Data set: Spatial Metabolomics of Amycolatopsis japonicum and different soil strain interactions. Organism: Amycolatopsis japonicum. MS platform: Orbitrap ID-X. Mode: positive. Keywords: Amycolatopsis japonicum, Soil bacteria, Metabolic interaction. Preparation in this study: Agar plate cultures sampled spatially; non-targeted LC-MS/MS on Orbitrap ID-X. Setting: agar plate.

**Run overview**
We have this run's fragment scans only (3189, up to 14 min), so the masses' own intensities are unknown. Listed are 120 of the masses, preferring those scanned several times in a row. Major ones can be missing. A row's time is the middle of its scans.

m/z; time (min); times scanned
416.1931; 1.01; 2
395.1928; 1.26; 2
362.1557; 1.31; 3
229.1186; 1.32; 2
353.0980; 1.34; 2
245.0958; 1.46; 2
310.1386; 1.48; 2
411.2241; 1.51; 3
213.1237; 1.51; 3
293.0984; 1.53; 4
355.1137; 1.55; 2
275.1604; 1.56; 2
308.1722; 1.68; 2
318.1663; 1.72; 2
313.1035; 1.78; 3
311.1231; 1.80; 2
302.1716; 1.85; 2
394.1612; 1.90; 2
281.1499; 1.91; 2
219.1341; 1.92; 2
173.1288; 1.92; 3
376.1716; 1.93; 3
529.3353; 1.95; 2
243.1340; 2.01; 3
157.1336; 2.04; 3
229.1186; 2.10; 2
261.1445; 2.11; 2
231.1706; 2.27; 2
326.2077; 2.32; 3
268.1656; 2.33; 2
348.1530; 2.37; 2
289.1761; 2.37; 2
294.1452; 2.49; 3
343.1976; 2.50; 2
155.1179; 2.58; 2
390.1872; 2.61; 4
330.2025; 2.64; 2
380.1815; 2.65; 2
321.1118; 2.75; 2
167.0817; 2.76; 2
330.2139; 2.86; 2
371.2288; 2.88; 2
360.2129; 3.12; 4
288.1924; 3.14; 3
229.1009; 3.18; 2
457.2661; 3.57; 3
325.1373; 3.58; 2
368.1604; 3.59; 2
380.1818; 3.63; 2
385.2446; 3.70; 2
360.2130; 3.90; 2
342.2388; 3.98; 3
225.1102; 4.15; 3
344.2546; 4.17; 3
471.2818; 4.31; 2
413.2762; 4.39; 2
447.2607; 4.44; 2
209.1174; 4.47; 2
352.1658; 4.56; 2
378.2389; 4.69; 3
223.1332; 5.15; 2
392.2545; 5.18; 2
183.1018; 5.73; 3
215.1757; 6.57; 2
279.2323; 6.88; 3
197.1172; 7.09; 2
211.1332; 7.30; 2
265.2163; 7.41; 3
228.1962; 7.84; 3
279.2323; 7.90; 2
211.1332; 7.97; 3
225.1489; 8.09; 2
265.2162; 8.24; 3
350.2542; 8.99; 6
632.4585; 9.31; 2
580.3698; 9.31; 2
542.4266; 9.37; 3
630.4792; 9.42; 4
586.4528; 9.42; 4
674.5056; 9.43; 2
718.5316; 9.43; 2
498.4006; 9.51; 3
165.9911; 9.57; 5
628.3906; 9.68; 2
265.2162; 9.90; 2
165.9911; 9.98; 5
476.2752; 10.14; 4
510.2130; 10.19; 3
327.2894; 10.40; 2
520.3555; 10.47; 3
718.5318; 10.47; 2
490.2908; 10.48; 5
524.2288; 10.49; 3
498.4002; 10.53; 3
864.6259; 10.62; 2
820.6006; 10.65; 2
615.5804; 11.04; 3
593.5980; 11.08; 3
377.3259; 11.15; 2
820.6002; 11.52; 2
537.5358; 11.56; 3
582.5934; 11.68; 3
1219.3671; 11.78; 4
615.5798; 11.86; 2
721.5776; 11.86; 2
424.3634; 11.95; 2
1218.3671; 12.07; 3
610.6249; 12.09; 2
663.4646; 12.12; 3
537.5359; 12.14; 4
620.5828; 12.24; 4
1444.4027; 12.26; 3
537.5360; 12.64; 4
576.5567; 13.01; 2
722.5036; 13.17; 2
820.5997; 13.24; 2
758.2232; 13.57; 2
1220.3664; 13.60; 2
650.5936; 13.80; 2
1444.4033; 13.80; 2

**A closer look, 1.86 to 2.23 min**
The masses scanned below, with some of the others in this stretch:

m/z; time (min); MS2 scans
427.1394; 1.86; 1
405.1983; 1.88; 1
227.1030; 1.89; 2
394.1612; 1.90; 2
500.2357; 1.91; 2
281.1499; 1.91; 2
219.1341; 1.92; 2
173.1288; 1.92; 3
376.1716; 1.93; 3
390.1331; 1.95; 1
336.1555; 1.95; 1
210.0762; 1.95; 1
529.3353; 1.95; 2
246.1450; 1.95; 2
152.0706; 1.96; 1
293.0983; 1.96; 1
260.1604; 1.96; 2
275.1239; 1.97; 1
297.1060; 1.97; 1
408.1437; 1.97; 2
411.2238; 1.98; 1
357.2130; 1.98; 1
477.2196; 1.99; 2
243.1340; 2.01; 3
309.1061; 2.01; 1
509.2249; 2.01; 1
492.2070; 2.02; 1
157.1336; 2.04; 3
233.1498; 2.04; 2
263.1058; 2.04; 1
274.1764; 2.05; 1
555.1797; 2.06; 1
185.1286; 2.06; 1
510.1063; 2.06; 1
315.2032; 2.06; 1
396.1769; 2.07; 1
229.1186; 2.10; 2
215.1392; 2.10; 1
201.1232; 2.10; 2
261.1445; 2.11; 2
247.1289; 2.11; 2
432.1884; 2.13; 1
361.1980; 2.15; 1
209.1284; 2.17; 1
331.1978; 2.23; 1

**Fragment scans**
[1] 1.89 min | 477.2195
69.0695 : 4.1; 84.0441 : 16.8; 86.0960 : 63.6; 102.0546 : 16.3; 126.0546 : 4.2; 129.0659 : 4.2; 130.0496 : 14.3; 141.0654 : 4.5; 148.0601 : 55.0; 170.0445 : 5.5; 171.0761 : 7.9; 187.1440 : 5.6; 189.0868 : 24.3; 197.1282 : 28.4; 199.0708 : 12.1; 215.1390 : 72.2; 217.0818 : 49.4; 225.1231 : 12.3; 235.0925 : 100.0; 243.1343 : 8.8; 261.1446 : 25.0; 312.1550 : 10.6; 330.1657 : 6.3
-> C19H33N4O10+; most likely C19H32N4O10 as [M+H]+. No structure assigned. Estimated probability 0.77. Likely class: Polypeptides.
Peak assignments:
69.0695 C5H9+
84.0441 C4H6NO+
86.0960 C5H12N+
102.0546 C4H8NO2+
126.0546 C6H8NO2+
129.0659 C5H9N2O2+
130.0496 C5H8NO3+
141.0654 C6H9N2O2+
148.0601 C5H10NO4+
170.0445 C7H8NO4+
171.0761 C7H11N2O3+
187.1440 C9H19N2O2+
189.0868 C7H13N2O4+
197.1282 C10H17N2O2+
199.0708 C8H11N2O4+
215.1390 C10H19N2O3+
217.0818 C8H13N2O5+
225.1231 C11H17N2O3+
235.0925 C8H15N2O6+
243.1343 C11H19N2O4+
261.1446 C11H21N2O5+
312.1550 C14H22N3O5+
330.1657 C14H24N3O6+

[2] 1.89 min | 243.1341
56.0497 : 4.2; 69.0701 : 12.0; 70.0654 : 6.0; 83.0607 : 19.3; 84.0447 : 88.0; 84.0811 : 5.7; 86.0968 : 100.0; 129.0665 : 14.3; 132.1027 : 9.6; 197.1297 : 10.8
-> The ion is C11H19N2O4+. Estimated probability 1.00. Likely class: Carboxylic acids and derivatives.
Peak assignments:
56.0497 C3H6N+
69.0701 C5H9+
70.0654 C4H8N+
83.0607 C4H7N2+
84.0447 C4H6NO+
84.0811 C5H10N+
86.0968 C5H12N+
129.0665 C5H9N2O2+
132.1027 C6H14NO2+

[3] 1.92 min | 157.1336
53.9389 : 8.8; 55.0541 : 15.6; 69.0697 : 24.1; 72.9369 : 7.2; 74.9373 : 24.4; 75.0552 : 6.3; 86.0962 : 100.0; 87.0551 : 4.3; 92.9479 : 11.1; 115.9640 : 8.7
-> C8H17N2O+; most likely C8H16N2O as [M+H]+. No structure assigned. This scan alone may not settle the call. Estimated probability 0.76.
Peak assignments:
55.0541 C4H7+
69.0697 C5H9+ (loss of C3H8N2O)
75.0552 C2H7N2O+ (loss of C6H10)
86.0962 C5H12N+ (loss of C3H5NO)
87.0551 C3H7N2O+ (loss of C5H10)

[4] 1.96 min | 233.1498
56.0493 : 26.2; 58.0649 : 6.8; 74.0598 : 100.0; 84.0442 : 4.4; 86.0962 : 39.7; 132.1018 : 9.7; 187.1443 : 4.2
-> C10H21N2O4+; most likely C10H20N2O4 as [M+H]+. No structure assigned. Estimated probability 0.99. Likely class: Carboxylic acids and derivatives.
Peak assignments:
56.0493 C3H6N+
58.0649 C3H8N+
74.0598 C3H8NO+
84.0442 C4H6NO+
86.0962 C5H12N+
132.1018 C6H14NO2+
187.1443 C9H19N2O2+ (loss of CH2O2)

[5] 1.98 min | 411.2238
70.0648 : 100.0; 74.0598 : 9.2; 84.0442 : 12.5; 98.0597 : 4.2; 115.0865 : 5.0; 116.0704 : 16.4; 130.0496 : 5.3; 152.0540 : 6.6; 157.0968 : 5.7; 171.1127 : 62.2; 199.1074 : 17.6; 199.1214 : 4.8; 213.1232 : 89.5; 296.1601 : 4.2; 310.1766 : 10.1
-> C19H31N4O6+; most likely C19H30N4O6 as [M+H]+. No structure assigned. Estimated probability 0.97. Likely class: Polypeptides.
Peak assignments:
70.0648 C4H8N+
74.0598 C3H8NO+
84.0442 C4H6NO+
98.0597 C5H8NO+
115.0865 C5H11N2O+
116.0704 C5H10NO2+
130.0496 C5H8NO3+
157.0968 C7H13N2O2+
171.1127 C8H15N2O2+
199.1074 C9H15N2O3+
213.1232 C10H17N2O3+
296.1601 C14H22N3O4+
310.1766 C15H24N3O4+
Possible structures for C19H30N4O6 [M+H]+ (probability):
CC(O)C(N)C(=O)N1CCCC1C(=O)N1CCCC1C(=O)N1CCCC1C(=O)O (in silico), p=22%
none of these, p=78%

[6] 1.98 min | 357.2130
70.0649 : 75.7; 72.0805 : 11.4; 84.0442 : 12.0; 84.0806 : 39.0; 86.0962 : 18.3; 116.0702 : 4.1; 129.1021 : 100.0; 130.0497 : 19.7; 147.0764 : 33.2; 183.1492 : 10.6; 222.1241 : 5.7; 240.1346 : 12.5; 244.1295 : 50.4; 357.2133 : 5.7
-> C16H29N4O5+; most likely C16H28N4O5 as [M+H]+. No structure assigned. Estimated probability 0.98.
Peak assignments:
70.0649 C4H8N+
72.0805 C4H10N+
84.0442 C4H6NO+
84.0806 C5H10N+
86.0962 C5H12N+
116.0702 C5H10NO2+
129.1021 C6H13N2O+
130.0497 C5H8NO3+
147.0764 C5H11N2O3+
183.1492 C10H19N2O+
222.1241 C11H16N3O2+
240.1346 C11H18N3O3+
244.1295 C10H18N3O4+
357.2133 C16H29N4O5+ precursor
Possible structures for C16H28N4O5 [M+H]+ (probability):
Leu-Pro-Gln, CC(C)CC(N)C(=O)N1CCCC1C(=O)NC(CCC(N)=O)C(=O)O, p=15%
Ile-Pro-Gln, CCC(C)C(N)C(=O)N1CCCC1C(=O)NC(CCC(N)=O)C(=O)O, p=12%
none of these, p=73%

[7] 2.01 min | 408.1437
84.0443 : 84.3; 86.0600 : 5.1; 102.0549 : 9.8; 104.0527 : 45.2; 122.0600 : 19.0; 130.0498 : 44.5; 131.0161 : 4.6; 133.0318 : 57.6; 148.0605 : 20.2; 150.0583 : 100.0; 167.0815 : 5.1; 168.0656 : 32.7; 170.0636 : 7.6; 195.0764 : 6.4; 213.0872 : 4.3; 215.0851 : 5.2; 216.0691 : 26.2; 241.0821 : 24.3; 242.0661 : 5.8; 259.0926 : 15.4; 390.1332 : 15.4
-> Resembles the [M+H]+ spectrum of gamma-Glutamylmethionine (CSCCC(N=C(O)CCC(N)C(=O)O)C(=O)O, m/z 279.1009); the precursor differs by +C5H7NO3. (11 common, 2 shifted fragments) Likely C15H25N3O8S, observed as [M+H]+. Likely change: a glutamyl residue added. The scaffold is a hypothesis.
Peak assignments:
84.0443 C4H6NO+
86.0600 C4H8NO+
102.0549 C4H8NO2+
104.0527 C4H10NS+
122.0600 C7H8NO+
130.0498 C5H8NO3+
131.0161 C5H7O2S+
133.0318 C5H9O2S+
150.0583 C5H12NO2S+
168.0656 C8H10NO3+
170.0636 C8H12NOS+
213.0872 C9H13N2O4+
216.0691 C9H14NO3S+
259.0926 C10H15N2O6+
390.1332 C15H24N3O7S+ (loss of H2O)

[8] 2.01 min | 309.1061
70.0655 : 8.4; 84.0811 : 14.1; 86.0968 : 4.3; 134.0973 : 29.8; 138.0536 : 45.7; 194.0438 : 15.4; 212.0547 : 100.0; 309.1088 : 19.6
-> C12H18N2NaO6+; most likely C12H18N2O6 as [M+Na]+. No structure assigned. Estimated probability 0.99. Likely class: Carboxylic acids and derivatives.
Peak assignments:
70.0655 C4H8N+
84.0811 C5H10N+
86.0968 C5H12N+
134.0973 C9H12N+
194.0438 C9H8NO4+
212.0547 C9H10NO5+ (loss of C3H8NNaO)
309.1088 C12H18N2NaO6+ precursor
Possible structures for C12H18N2O6 [M+Na]+ (probability):
CC(=O)NC(CCC(=O)O)C(=O)N1CCCC1C(=O)O (in silico), p=21%
none of these, p=79%

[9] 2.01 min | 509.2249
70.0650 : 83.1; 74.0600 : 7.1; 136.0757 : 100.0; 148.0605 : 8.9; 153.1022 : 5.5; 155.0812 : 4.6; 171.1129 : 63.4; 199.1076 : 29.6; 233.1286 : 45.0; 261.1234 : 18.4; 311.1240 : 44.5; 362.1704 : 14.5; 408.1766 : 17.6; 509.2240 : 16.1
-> C23H33N4O9+; most likely C23H32N4O9 as [M+H]+. No structure assigned. Estimated probability 1.00. Likely class: Polypeptides.
Peak assignments:
70.0650 C4H8N+
74.0600 C3H8NO+
136.0757 C8H10NO+
148.0605 C5H10NO4+
153.1022 C8H13N2O+
155.0812 C7H11N2O2+
171.1129 C8H15N2O2+
199.1076 C9H15N2O3+
233.1286 C13H17N2O2+
261.1234 C14H17N2O3+
311.1240 C14H19N2O6+
362.1704 C18H24N3O5+
408.1766 C19H26N3O7+
509.2240 C23H33N4O9+ precursor
Possible structures for C23H32N4O9 [M+H]+ (probability):
CC(O)C(N)C(=O)N1CCCC1C(=O)NC(Cc1ccc(O)cc1)C(=O)NC(CCC(=O)O)C(=O)O (in silico), p=20%
none of these, p=80%

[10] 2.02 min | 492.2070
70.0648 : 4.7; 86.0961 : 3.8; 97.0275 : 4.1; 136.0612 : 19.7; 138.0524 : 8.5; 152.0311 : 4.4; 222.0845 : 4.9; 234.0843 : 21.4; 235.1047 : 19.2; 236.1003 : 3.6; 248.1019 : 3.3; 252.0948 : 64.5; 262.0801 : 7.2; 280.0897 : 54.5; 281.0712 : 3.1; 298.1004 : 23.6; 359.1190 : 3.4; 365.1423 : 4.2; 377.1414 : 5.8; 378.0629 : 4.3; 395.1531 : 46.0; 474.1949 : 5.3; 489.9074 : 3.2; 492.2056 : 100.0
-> C20H31N5NaO8+; most likely C20H31N5O8 as [M+Na]+. No structure assigned. Estimated probability 0.99. Likely class: Polypeptides.
Peak assignments:
70.0648 C4H8N+
86.0961 C5H12N+
97.0275 C5H5O2+
138.0524 C5H9NNaO2+
152.0311 C5H7NNaO3+
222.0845 C8H13N3NaO3+
234.0843 C9H13N3NaO3+
235.1047 C10H16N2NaO3+
236.1003 C9H15N3NaO3+
252.0948 C9H15N3NaO4+
262.0801 C10H13N3NaO4+
280.0897 C10H15N3NaO5+
298.1004 C10H17N3NaO6+
359.1190 C13H19N4O8+
365.1423 C14H22N4NaO6+
395.1531 C15H24N4NaO7+ (loss of C5H7NO)
474.1949 C20H29N5NaO7+ (loss of H2O)
492.2056 C20H31N5NaO8+ precursor
Possible structures for C20H31N5O8 [M+Na]+ (probability):
CC(=O)NC(CO)C(=O)NC(CCC(N)=O)C(=O)N1CCCC1C(=O)N1CCCC1C(=O)O (in silico), p=16%
none of these, p=84%

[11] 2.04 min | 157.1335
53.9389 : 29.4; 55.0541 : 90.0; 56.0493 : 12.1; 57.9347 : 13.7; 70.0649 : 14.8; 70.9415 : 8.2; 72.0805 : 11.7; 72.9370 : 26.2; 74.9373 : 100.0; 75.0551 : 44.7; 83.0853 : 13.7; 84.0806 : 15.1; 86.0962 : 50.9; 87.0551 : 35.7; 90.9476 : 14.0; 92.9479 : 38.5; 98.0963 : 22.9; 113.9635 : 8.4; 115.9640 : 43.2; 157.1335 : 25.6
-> C8H17N2O+; most likely C8H16N2O as [M+H]+. No structure assigned. Estimated probability 0.81.
Peak assignments:
55.0541 C4H7+
56.0493 C3H6N+
70.0649 C4H8N+ (loss of C4H9NO)
72.0805 C4H10N+ (loss of C4H7NO)
75.0551 C2H7N2O+ (loss of C6H10)
83.0853 C6H11+ (loss of C2H6N2O)
84.0806 C5H10N+ (loss of C3H7NO)
86.0962 C5H12N+ (loss of C3H5NO)
87.0551 C3H7N2O+ (loss of C5H10)
98.0963 C6H12N+ (loss of C2H5NO)
157.1335 C8H17N2O+ precursor

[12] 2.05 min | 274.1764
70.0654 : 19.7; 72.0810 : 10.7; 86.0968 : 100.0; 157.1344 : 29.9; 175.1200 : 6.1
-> C12H24N3O4+; most likely C12H23N3O4 as [M+H]+. No structure assigned. Estimated probability 0.97. Likely class: Polypeptides.
Peak assignments:
70.0654 C4H8N+
72.0810 C4H10N+
86.0968 C5H12N+
Possible structures for C12H23N3O4 [M+H]+ (probability):
Ile-Ala-Ala, CCC(C)C(N)C(=O)NC(C)C(=O)NC(C)C(=O)O, p=15%
Leu-Ala-Ala, CC(C)CC(N)C(=O)NC(C)C(=O)NC(C)C(=O)O, p=11%
none of these, p=74%

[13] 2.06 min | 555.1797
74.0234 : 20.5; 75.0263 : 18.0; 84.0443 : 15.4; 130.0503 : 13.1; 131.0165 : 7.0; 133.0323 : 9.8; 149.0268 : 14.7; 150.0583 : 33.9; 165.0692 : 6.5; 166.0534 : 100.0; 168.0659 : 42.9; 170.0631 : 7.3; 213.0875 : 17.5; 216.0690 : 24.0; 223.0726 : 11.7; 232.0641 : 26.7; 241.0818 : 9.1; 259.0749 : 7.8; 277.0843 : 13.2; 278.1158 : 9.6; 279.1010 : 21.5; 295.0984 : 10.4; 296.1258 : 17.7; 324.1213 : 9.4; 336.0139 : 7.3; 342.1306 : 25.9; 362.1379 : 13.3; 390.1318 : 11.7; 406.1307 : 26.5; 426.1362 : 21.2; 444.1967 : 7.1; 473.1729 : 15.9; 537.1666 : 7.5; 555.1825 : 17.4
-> C20H35N4O10S2+; most likely C20H34N4O10S2 as [M+H]+. No structure assigned. Estimated probability 0.91. Likely class: Carboxylic acids and derivatives.
Peak assignments:
74.0234 C2H4NO2+
75.0263 C3H7S+
84.0443 C4H6NO+
130.0503 C5H8NO3+
131.0165 C5H7O2S+
133.0323 C5H9O2S+
149.0268 C5H9O3S+
150.0583 C5H12NO2S+
166.0534 C5H12NO3S+
168.0659 C8H10NO3+
170.0631 C8H12NOS+
213.0875 C9H13N2O4+
216.0690 C9H14NO3S+
232.0641 C9H14NO4S+
324.1213 C11H22N3O6S+
336.0139 C9H10N3O9S+
342.1306 C15H24N3O2S2+
362.1379 C14H24N3O6S+
390.1318 C15H24N3O7S+
406.1307 C12H28N3O8S2+
426.1362 C15H28N3O7S2+
444.1967 C19H30N3O9+
473.1729 C16H33N4O8S2+ (loss of C4H2O2)
537.1666 C20H33N4O9S2+ (loss of H2O)
555.1825 C20H35N4O10S2+ precursor

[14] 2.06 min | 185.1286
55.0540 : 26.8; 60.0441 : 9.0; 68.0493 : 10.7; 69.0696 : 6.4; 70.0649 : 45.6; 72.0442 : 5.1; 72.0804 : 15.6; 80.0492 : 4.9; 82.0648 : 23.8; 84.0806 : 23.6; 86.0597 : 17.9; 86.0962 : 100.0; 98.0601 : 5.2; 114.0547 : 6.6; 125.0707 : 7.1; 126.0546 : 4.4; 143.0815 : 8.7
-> C9H17N2O2+; most likely C9H16N2O2 as [M+H]+. No structure assigned. Estimated probability 0.79.
Peak assignments:
55.0540 C4H7+
60.0441 C2H6NO+
68.0493 C4H6N+
69.0696 C5H9+
70.0649 C4H8N+
72.0442 C3H6NO+
72.0804 C4H10N+
80.0492 C5H6N+
82.0648 C5H8N+
84.0806 C5H10N+
86.0597 C4H8NO+ (loss of C5H9NO)
86.0962 C5H12N+ (loss of C4H5NO2)
98.0601 C5H8NO+ (loss of C4H9NO)
114.0547 C5H8NO2+ (loss of C4H9N)
125.0707 C6H9N2O+ (loss of C3H8O)
126.0546 C6H8NO2+ (loss of C3H9N)
143.0815 C6H11N2O2+ (loss of C3H6)

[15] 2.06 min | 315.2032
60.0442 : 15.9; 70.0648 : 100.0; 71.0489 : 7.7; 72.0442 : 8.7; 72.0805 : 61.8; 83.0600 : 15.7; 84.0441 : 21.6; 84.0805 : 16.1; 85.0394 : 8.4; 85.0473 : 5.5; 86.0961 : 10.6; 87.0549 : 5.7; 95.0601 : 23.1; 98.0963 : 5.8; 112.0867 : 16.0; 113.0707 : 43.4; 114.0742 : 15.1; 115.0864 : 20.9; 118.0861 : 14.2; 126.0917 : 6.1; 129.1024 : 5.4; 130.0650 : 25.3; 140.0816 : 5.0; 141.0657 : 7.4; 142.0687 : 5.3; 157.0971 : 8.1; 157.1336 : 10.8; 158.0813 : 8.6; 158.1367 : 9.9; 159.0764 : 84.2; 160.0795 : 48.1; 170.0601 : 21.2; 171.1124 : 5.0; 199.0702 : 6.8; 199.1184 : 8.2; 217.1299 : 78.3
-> The ion is C14H27N4O4+. Estimated probability 0.92. Likely class: Carboxylic acids and derivatives. This scan alone may not settle the call.
Peak assignments:
60.0442 C2H6NO+
70.0648 C4H8N+
71.0489 C4H7O+
72.0442 C3H6NO+
72.0805 C4H10N+
83.0600 C4H7N2+
84.0441 C4H6NO+
84.0805 C5H10N+
85.0394 C3H5N2O+
86.0961 C5H12N+
87.0549 C3H7N2O+
95.0601 C5H7N2+
98.0963 C6H12N+
112.0867 C5H10N3+
113.0707 C5H9N2O+
115.0864 C5H11N2O+
118.0861 C5H12NO2+
126.0917 C7H12NO+
129.1024 C6H13N2O+
130.0650 C9H8N+
140.0816 C6H10N3O+
141.0657 C6H9N2O2+
157.0971 C7H13N2O2+
157.1336 C8H17N2O+
158.0813 C7H12NO3+
159.0764 C6H11N2O3+
170.0601 C11H8NO+
171.1124 C8H15N2O2+
199.0702 C8H11N2O4+
199.1184 C8H15N4O2+
217.1299 C8H17N4O3+ (loss of C6H10O)

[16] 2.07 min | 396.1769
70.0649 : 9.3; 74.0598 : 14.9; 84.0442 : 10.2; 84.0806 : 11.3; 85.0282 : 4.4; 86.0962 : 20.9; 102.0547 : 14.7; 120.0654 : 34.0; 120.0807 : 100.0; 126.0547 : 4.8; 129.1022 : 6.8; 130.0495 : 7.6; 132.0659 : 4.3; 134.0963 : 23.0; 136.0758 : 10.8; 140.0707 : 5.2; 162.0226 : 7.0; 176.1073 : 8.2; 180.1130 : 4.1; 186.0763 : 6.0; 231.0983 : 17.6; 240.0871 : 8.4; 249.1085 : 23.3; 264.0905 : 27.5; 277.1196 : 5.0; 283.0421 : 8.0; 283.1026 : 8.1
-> C18H26N3O7+; most likely C18H25N3O7 as [M+H]+. No structure assigned. Estimated probability 0.98. Likely class: Carboxylic acids and derivatives.
Peak assignments:
70.0649 C4H8N+
74.0598 C3H8NO+
84.0442 C4H6NO+
84.0806 C5H10N+
85.0282 C4H5O2+
86.0962 C5H12N+
102.0547 C4H8NO2+
120.0654 C4H10NO3+
120.0807 C8H10N+
126.0547 C6H8NO2+
129.1022 C6H13N2O+
130.0495 C5H8NO3+
132.0659 C5H10NO3+
134.0963 C9H12N+
136.0758 C8H10NO+
140.0707 C7H10NO2+
176.1073 C11H14NO+
180.1130 C9H14N3O+
186.0763 C8H12NO4+
231.0983 C9H15N2O5+
240.0871 C11H14NO5+
249.1085 C9H17N2O6+
Possible structures for C18H25N3O7 [M+H]+ (probability):
CC(O)C(NC(=O)CCC(NC(=O)C(N)Cc1ccccc1)C(=O)O)C(=O)O (in silico), p=12%
Phe-Glu-Thr, CC(O)C(NC(=O)C(CCC(=O)O)NC(=O)C(N)Cc1ccccc1)C(=O)O, p=3%
none of these, p=85%

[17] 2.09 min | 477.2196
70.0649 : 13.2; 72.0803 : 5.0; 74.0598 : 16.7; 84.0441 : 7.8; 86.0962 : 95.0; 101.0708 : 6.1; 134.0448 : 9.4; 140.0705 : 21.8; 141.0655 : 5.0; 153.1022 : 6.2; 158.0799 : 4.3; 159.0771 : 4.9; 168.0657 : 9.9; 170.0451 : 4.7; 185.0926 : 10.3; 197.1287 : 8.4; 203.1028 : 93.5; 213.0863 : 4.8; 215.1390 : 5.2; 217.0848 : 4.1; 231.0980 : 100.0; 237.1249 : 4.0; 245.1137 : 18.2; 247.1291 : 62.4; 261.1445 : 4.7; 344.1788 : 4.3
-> C19H33N4O10+; most likely C19H32N4O10 as [M+H]+. No structure assigned. Estimated probability 1.00. Likely class: Polypeptides.
Peak assignments:
70.0649 C4H8N+
72.0803 C4H10N+
74.0598 C3H8NO+
84.0441 C4H6NO+
86.0962 C5H12N+
101.0708 C4H9N2O+
134.0448 C4H8NO4+
140.0705 C7H10NO2+
141.0655 C6H9N2O2+
153.1022 C8H13N2O+
159.0771 C6H11N2O3+
168.0657 C8H10NO3+
170.0451 C7H8NO4+
185.0926 C8H13N2O3+
197.1287 C10H17N2O2+
203.1028 C8H15N2O4+
213.0863 C9H13N2O4+
215.1390 C10H19N2O3+
217.0848 C13H13O3+
231.0980 C9H15N2O5+
245.1137 C10H17N2O5+
247.1291 C10H19N2O5+
261.1445 C11H21N2O5+

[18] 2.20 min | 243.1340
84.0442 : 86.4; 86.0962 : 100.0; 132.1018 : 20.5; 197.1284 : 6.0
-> The ion is C11H19N2O4+. Estimated probability 1.00. Likely class: Carboxylic acids and derivatives.
Peak assignments:
84.0442 C4H6NO+
86.0962 C5H12N+
132.1018 C6H14NO2+
197.1284 C10H17N2O2+ (loss of CH2O2)

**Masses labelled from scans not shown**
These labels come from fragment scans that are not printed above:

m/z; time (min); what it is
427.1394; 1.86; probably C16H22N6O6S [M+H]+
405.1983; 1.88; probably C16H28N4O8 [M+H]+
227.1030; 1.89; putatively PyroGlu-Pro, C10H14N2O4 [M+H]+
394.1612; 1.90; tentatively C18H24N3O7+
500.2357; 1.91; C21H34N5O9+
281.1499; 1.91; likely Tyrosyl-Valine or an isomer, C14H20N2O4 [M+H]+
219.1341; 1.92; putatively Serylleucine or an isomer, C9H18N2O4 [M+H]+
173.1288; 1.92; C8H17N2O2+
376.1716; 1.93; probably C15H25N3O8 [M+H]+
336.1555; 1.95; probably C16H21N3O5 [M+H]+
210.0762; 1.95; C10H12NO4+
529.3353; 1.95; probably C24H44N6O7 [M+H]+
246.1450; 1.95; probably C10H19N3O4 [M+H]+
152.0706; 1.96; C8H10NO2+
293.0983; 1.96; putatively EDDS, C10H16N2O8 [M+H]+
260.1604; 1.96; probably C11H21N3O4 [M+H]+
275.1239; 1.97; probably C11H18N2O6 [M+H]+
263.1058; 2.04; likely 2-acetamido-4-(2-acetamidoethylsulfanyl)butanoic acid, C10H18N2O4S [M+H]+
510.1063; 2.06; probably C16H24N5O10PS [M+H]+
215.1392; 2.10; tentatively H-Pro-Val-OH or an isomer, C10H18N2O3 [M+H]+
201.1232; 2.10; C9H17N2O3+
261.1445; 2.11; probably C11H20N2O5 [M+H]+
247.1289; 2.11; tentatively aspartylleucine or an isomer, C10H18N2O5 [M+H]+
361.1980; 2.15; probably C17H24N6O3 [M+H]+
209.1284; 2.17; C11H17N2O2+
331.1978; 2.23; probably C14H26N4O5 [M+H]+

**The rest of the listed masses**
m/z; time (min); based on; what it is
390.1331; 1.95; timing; probably [M+H-H2O]+ of the molecule that gives 408.1437 (C15H25N3O8S)
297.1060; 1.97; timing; probably [M+Na]+ of the molecule that gives 275.1239 (C11H18N2O6)
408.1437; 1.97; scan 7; probably C15H25N3O8S [M+H]+
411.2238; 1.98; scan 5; probably C19H30N4O6 [M+H]+
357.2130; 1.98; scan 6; probably C16H28N4O5 [M+H]+
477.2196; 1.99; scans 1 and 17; probably C19H32N4O10 [M+H]+
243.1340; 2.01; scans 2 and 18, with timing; probably [M+H-NH3]+ of the molecule that gives 260.1604 (C11H21N3O4)
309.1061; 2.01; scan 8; probably C12H18N2O6 [M+Na]+
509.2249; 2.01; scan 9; probably C23H32N4O9 [M+H]+
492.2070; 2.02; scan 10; probably C20H31N5O8 [M+Na]+
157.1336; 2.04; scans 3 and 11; probably C8H16N2O [M+H]+
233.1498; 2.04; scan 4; probably C10H20N2O4 [M+H]+
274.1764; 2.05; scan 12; probably C12H23N3O4 [M+H]+
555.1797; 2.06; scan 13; probably C20H34N4O10S2 [M+H]+
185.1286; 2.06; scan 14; probably C9H16N2O2 [M+H]+
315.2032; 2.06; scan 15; probably C14H27N4O4+
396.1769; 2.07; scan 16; probably C18H25N3O7 [M+H]+
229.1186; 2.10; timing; probably [M+H-H2O]+ of the molecule that gives 247.1289 (tentatively aspartylleucine or an isomer)
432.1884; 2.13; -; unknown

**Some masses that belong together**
- At 1.96 min, 2 masses probably come from one molecule, C11H21N3O4: 260.1604 [M+H]+ and 243.1340 [M+H-NH3]+.
- At 1.97 min, 2 masses probably come from one molecule, C11H18N2O6: 275.1239 [M+H]+ and 297.1060 [M+Na]+.
- At 1.97 min, 2 masses probably come from one molecule, C15H25N3O8S: 408.1437 [M+H]+ and 390.1331 [M+H-H2O]+.
- At 2.11 min, 2 masses probably come from one molecule, tentatively aspartylleucine or an isomer (C10H18N2O5): 247.1289 [M+H]+ and 229.1186 [M+H-H2O]+.